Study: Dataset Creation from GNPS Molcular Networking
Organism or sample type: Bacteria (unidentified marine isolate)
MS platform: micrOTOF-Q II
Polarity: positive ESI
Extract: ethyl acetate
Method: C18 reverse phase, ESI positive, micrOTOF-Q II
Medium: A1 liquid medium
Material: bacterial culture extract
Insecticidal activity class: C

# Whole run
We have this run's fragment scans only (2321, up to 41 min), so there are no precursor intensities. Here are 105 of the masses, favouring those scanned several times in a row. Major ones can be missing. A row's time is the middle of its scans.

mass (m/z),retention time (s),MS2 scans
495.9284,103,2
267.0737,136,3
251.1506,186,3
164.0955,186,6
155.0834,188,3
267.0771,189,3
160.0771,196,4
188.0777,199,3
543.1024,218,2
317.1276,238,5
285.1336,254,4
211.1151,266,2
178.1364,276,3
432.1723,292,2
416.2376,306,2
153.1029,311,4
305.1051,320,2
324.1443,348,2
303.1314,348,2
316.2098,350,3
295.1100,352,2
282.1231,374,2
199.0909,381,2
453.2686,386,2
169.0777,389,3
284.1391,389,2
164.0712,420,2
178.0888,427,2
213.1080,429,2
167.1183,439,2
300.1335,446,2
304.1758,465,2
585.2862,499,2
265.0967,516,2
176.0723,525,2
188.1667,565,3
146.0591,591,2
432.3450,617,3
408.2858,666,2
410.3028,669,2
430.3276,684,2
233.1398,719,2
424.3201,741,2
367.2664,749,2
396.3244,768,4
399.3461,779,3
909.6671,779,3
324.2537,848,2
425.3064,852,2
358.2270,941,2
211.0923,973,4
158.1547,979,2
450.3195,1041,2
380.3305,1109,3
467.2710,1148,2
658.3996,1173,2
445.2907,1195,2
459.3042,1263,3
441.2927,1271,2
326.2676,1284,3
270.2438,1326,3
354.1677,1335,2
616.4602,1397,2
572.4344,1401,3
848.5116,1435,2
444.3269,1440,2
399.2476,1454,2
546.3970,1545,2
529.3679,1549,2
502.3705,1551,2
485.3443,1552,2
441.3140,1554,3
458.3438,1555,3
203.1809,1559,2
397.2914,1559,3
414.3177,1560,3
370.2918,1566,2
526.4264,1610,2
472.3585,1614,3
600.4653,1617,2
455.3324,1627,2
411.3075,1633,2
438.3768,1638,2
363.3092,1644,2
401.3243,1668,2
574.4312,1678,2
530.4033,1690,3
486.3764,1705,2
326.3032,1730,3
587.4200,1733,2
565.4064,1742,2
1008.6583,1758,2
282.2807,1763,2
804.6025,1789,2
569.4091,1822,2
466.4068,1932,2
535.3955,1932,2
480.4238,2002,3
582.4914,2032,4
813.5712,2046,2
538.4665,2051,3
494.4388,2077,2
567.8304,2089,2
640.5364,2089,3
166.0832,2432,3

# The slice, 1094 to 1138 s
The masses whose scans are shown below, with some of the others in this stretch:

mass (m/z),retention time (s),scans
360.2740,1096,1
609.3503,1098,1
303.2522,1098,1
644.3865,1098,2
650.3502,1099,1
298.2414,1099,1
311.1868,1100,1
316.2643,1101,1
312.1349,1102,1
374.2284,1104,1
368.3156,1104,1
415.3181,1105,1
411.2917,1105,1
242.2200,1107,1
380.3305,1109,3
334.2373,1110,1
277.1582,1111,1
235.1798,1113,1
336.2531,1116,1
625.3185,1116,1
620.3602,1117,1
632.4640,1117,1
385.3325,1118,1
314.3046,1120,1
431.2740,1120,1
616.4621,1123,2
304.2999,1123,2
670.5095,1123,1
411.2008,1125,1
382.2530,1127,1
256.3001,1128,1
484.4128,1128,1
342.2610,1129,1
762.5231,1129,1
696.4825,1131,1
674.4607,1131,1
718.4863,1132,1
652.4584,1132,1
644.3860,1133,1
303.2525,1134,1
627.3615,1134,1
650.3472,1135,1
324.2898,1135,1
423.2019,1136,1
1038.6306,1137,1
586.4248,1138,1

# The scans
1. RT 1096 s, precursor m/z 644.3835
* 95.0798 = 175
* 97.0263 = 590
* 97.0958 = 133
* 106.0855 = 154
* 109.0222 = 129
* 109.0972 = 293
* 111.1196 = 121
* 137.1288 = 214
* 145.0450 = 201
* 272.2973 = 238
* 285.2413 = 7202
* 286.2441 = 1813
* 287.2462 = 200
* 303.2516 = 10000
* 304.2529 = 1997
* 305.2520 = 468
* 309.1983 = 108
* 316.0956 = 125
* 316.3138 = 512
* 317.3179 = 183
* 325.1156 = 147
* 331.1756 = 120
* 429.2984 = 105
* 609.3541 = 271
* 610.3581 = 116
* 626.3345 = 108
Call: Best ion formula, uncertain: C29H58NO14+.
Assigned peaks:
- 303.2516 C17H35O4+
- 285.2413 C17H33O3+
- 97.0263 C5H5O2+

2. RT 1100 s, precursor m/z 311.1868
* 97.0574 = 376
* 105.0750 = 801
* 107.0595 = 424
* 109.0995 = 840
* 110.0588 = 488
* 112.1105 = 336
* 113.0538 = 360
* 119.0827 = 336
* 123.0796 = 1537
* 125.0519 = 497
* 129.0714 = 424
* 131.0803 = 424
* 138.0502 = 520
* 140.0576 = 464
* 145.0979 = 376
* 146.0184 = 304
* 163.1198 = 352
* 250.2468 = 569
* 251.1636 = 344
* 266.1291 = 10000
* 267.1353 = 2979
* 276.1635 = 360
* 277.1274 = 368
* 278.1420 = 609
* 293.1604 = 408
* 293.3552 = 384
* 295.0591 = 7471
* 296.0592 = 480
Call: Best ion formula, uncertain: C17H27O5+. The call may need more than this one scan. Much of the strong signal is not assigned to this ion.

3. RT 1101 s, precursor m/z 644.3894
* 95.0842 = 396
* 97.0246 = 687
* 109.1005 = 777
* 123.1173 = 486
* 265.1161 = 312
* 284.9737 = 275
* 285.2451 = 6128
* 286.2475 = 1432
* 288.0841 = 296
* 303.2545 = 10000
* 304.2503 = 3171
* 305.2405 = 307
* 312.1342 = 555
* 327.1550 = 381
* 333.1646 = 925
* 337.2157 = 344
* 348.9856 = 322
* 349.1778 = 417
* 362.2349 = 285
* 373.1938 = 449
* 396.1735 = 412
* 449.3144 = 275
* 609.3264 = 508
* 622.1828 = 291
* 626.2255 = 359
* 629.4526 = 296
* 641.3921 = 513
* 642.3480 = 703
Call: Composition C29H58NO14+; not identified further. Estimated probability 0.99.
Assigned peaks:
- 349.1778 C23H25O3+
- 304.2503 C16H34NO4+
- 123.1173 C9H15+
- 109.1005 C8H13+

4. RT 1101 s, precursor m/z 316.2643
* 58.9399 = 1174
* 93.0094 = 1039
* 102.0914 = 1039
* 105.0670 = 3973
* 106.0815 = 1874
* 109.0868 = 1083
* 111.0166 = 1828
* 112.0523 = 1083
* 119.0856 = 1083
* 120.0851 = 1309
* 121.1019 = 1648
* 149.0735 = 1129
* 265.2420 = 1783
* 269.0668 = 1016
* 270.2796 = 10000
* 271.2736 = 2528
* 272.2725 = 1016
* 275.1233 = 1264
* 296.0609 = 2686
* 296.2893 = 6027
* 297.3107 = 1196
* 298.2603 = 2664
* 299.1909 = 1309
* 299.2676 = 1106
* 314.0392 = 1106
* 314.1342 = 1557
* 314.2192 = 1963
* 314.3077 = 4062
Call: Mass differences fit CO2 to 272.2725. By mass alone: 121.1019 C9H13+, 111.0166 C4H3N2O2+.

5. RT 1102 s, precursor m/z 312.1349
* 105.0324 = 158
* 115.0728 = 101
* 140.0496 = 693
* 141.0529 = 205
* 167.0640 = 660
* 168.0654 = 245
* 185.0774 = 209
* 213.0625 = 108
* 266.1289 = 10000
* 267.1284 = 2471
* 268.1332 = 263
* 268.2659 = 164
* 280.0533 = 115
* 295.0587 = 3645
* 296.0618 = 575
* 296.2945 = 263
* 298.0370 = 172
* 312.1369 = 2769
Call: C17H18N3O3+; most likely C17H17N3O3 as [M+H]+. No structure assigned. Estimated probability 0.99.
Possible structures for C17H17N3O3 [M+H]+ (probability):
- CC(C)C(NC(=O)c1cc2c(cn1)[nH]c1ccccc12)C(=O)O (46%)
- other (54%)
Assigned peaks:
- 266.1289 C16H16N3O+ loss of CH2O2
- 140.0496 C10H6N+

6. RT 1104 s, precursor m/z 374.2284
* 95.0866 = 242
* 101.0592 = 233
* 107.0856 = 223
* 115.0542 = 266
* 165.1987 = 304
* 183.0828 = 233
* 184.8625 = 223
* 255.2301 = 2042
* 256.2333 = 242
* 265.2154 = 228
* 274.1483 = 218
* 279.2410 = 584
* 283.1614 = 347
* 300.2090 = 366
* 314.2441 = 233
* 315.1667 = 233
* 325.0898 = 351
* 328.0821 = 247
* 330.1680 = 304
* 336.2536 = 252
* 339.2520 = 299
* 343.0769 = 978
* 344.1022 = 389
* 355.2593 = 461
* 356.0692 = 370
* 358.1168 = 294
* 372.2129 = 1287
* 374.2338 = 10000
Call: Mass differences fit C3H9NO2 to 283.1614. By mass alone: 107.0856 C8H11+, 95.0866 C7H11+.

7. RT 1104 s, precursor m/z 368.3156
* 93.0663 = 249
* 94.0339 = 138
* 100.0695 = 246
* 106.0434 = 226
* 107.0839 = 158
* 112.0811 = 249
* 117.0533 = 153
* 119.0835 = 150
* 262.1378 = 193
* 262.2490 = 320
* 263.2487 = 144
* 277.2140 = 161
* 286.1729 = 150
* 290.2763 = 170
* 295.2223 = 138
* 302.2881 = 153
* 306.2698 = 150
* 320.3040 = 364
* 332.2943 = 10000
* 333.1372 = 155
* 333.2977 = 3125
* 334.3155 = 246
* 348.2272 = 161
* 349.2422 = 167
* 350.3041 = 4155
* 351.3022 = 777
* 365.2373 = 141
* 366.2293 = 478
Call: C22H42NO3+; most likely C22H41NO3 as [M+H]+. No structure assigned. Estimated probability 0.77.
Assigned peaks:
- 350.3041 C22H40NO2+ loss of H2O
- 332.2943 C22H38NO+ loss of 2 H2O

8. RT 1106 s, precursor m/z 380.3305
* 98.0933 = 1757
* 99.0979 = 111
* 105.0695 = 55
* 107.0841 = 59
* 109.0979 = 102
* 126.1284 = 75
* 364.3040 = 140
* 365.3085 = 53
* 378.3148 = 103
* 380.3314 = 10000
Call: Composition C27H42N+; not identified further. This scan alone may not settle the call.

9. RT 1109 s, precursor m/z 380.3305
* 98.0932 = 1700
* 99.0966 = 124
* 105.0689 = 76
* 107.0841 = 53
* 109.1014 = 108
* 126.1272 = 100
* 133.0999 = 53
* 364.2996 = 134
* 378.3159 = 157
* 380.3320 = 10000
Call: Composition C27H42N+; not identified further.

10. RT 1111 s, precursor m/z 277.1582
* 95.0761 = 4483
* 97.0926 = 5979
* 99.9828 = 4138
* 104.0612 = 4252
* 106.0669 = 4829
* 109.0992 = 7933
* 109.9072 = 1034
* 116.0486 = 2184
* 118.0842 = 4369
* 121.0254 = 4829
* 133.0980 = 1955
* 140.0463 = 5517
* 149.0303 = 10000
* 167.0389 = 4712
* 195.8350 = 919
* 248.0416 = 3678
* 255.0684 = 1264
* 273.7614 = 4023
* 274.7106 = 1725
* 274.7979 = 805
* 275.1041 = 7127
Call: Mass differences fit C6H12O6 to 97.0926. By mass alone: 118.0842 C5H12NO2+.

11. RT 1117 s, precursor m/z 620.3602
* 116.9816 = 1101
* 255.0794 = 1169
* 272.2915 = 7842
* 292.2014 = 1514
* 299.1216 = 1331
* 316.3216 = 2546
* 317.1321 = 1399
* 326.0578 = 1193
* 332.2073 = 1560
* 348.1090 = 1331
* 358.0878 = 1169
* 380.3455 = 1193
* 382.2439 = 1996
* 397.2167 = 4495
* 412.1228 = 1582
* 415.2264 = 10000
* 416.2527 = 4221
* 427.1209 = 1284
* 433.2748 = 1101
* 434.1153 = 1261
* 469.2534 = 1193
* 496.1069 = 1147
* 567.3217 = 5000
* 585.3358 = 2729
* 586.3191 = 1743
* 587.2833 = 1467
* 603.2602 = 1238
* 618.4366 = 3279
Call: Tentative formulas, best first: C37H50NO7+ 0.12.

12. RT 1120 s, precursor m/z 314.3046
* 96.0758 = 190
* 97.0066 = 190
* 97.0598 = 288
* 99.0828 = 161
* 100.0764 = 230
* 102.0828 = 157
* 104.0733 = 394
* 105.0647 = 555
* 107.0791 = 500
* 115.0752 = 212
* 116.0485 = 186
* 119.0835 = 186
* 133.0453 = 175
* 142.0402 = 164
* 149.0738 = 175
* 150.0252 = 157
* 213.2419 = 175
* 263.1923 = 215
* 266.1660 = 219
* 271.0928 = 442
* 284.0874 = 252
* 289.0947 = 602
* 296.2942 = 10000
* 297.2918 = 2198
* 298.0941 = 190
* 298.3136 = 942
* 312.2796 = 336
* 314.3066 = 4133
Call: Mass differences fit H2O to 296.2942. Tentative formulas, best first: C19H40NO2+ 0.89. If right, neutral C19H39NO2, [M+H]+.

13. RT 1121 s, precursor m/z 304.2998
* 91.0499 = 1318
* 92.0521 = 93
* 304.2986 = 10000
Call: Best ion formula, uncertain: C21H38N+. This scan alone may not settle the call.

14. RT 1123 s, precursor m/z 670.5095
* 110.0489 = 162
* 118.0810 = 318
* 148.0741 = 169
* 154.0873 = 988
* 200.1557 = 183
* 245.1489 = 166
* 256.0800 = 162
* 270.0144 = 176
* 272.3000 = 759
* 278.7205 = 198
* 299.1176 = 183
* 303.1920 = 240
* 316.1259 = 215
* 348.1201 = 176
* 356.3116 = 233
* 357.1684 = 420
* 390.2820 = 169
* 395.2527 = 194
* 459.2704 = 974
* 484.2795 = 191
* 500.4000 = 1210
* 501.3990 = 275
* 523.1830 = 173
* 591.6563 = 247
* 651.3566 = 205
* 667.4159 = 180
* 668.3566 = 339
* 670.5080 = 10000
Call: By mass alone: 154.0873 C8H12NO2+. Tentative formulas, best first: C38H72NO6S+ 0.13.

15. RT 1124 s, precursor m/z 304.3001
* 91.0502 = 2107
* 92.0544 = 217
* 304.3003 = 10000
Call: Best ion formula, uncertain: C21H38N+. This scan alone may not settle the call.

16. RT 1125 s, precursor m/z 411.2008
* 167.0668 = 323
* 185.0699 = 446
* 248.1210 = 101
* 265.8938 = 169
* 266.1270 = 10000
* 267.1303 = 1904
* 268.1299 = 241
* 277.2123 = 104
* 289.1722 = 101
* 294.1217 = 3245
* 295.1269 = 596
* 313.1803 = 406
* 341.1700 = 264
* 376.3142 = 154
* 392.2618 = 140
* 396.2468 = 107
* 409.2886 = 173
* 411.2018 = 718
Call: Likely CC(C)C(NC(=O)C(NC(=O)c1cc2c(cn1)[nH]c1ccccc12)C(C)C)C(=O)O or a close isomer (C22H26N4O4, [M+H]+). Estimated probability 0.73. Likely class: Carboxylic acids and derivatives.
Assigned peaks:
- 411.2018 C22H27N4O4+ (precursor)
- 313.1803 C20H25O3+ loss of C2H2N4O
- 294.1217 C17H16N3O2+
- 266.1270 C16H16N3O+
- 185.0699 C11H9N2O+

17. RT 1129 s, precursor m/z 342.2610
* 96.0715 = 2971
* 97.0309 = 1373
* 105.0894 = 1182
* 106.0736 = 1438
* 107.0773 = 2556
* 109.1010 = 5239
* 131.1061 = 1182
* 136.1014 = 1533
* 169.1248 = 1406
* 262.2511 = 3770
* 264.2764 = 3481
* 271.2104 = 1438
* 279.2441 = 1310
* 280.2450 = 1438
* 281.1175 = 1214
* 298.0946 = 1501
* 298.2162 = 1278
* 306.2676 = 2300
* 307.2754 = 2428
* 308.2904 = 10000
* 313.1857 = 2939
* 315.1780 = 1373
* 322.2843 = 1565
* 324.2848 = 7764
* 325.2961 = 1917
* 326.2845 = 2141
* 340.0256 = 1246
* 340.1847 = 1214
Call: By mass alone: 105.0894 C5H13O2+.

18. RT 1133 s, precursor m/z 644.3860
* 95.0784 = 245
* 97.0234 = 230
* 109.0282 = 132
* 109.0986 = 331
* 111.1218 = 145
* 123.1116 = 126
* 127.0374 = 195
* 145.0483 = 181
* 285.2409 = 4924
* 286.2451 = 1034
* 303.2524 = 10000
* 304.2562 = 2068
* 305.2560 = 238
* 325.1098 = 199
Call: Best ion formula, uncertain: C29H58NO14+.
Assigned peaks:
- 303.2524 C17H35O4+
- 285.2409 C17H33O3+

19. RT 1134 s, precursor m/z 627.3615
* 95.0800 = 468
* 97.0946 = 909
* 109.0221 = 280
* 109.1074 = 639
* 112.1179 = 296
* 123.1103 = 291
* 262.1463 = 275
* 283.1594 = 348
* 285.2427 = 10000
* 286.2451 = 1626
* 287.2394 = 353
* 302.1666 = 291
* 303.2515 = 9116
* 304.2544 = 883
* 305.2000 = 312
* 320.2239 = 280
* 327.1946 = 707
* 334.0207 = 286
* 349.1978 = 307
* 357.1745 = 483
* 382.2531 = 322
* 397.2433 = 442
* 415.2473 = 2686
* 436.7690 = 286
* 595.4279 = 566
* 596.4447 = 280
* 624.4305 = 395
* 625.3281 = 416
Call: Best ion formula, uncertain: C29H55O14+. Estimated probability 0.58.
Assigned peaks:
- 415.2473 C18H39O10+
- 397.2433 C18H37O9+
- 357.1745 C14H29O10+
- 327.1946 C21H27O3+
- 303.2515 C17H35O4+
- 285.2427 C17H33O3+

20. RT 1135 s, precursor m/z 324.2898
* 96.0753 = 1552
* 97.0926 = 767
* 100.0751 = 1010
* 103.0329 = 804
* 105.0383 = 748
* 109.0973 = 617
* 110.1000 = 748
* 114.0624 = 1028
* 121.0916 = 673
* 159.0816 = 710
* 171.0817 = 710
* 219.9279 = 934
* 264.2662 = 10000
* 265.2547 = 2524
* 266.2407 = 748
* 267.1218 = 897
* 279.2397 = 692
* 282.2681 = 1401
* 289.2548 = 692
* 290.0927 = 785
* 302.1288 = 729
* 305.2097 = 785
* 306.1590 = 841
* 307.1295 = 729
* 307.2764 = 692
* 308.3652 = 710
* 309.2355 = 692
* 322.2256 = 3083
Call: Best ion formula, uncertain: C20H38NO2+. Estimated probability 0.84.
Assigned peaks:
- 264.2662 C18H34N+ loss of C2H4O2
- 100.0751 C5H10NO+

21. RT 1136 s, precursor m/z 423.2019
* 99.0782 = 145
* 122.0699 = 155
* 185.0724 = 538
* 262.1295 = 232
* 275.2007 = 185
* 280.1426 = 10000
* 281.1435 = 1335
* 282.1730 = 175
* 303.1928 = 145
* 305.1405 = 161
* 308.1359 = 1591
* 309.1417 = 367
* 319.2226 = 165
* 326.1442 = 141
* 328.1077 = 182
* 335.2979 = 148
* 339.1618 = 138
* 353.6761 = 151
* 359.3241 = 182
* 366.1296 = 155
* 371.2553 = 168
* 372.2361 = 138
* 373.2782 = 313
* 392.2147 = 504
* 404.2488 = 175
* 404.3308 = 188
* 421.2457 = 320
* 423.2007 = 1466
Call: C23H27N4O4+; most likely C23H26N4O4 as [M+H]+. No structure assigned. Estimated probability 0.93.
Possible structures for C23H26N4O4 [M+H]+ (probability):
- CCC(C)C(NC(=O)c1cc2c(cn1)[nH]c1ccccc12)C(=O)N1CCCC1C(=O)O (18%)
- CC(C)CC(NC(=O)c1cc2c(cn1)[nH]c1ccccc12)C(=O)N1CCCC1C(=O)O (15%)
- other (67%)
Assigned peaks:
- 423.2007 C23H27N4O4+ (precursor)
- 308.1359 C18H18N3O2+
- 280.1426 C17H18N3O+

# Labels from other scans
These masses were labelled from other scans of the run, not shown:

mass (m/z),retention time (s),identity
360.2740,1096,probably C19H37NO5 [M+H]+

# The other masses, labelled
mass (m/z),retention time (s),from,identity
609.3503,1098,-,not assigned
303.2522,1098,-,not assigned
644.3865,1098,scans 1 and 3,tentatively C29H58NO14+
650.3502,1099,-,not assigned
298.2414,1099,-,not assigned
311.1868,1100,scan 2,tentatively C17H27O5+ (the spectrum may be mixed)
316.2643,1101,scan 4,not assigned
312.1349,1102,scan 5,probably C17H17N3O3 [M+H]+
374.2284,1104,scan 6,not assigned
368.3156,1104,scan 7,probably C22H41NO3 [M+H]+
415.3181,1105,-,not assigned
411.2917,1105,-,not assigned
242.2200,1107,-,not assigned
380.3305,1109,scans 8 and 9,probably C27H42N+
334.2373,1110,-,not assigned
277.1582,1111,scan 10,not assigned
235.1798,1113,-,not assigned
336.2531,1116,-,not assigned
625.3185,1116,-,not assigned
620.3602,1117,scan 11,not assigned
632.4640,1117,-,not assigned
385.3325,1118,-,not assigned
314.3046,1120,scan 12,not assigned
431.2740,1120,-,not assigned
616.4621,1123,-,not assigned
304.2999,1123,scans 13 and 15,tentatively C21H38N+
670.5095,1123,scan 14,not assigned
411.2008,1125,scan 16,"likely CC(C)C(NC(=O)C(NC(=O)c1cc2c(cn1)[nH]c1ccccc12)C(C)C)C(=O)O or an isomer, C22H26N4O4 [M+H]+"
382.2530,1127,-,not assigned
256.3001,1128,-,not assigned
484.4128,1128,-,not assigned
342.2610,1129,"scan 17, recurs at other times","not assigned (perhaps background, or a peak's tail)"
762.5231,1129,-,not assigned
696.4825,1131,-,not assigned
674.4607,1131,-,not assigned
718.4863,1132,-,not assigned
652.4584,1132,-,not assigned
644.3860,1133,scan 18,tentatively C29H58NO14+
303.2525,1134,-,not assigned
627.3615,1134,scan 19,tentatively C29H55O14+
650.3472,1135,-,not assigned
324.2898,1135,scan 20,tentatively C20H38NO2+
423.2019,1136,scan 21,probably C23H26N4O4 [M+H]+
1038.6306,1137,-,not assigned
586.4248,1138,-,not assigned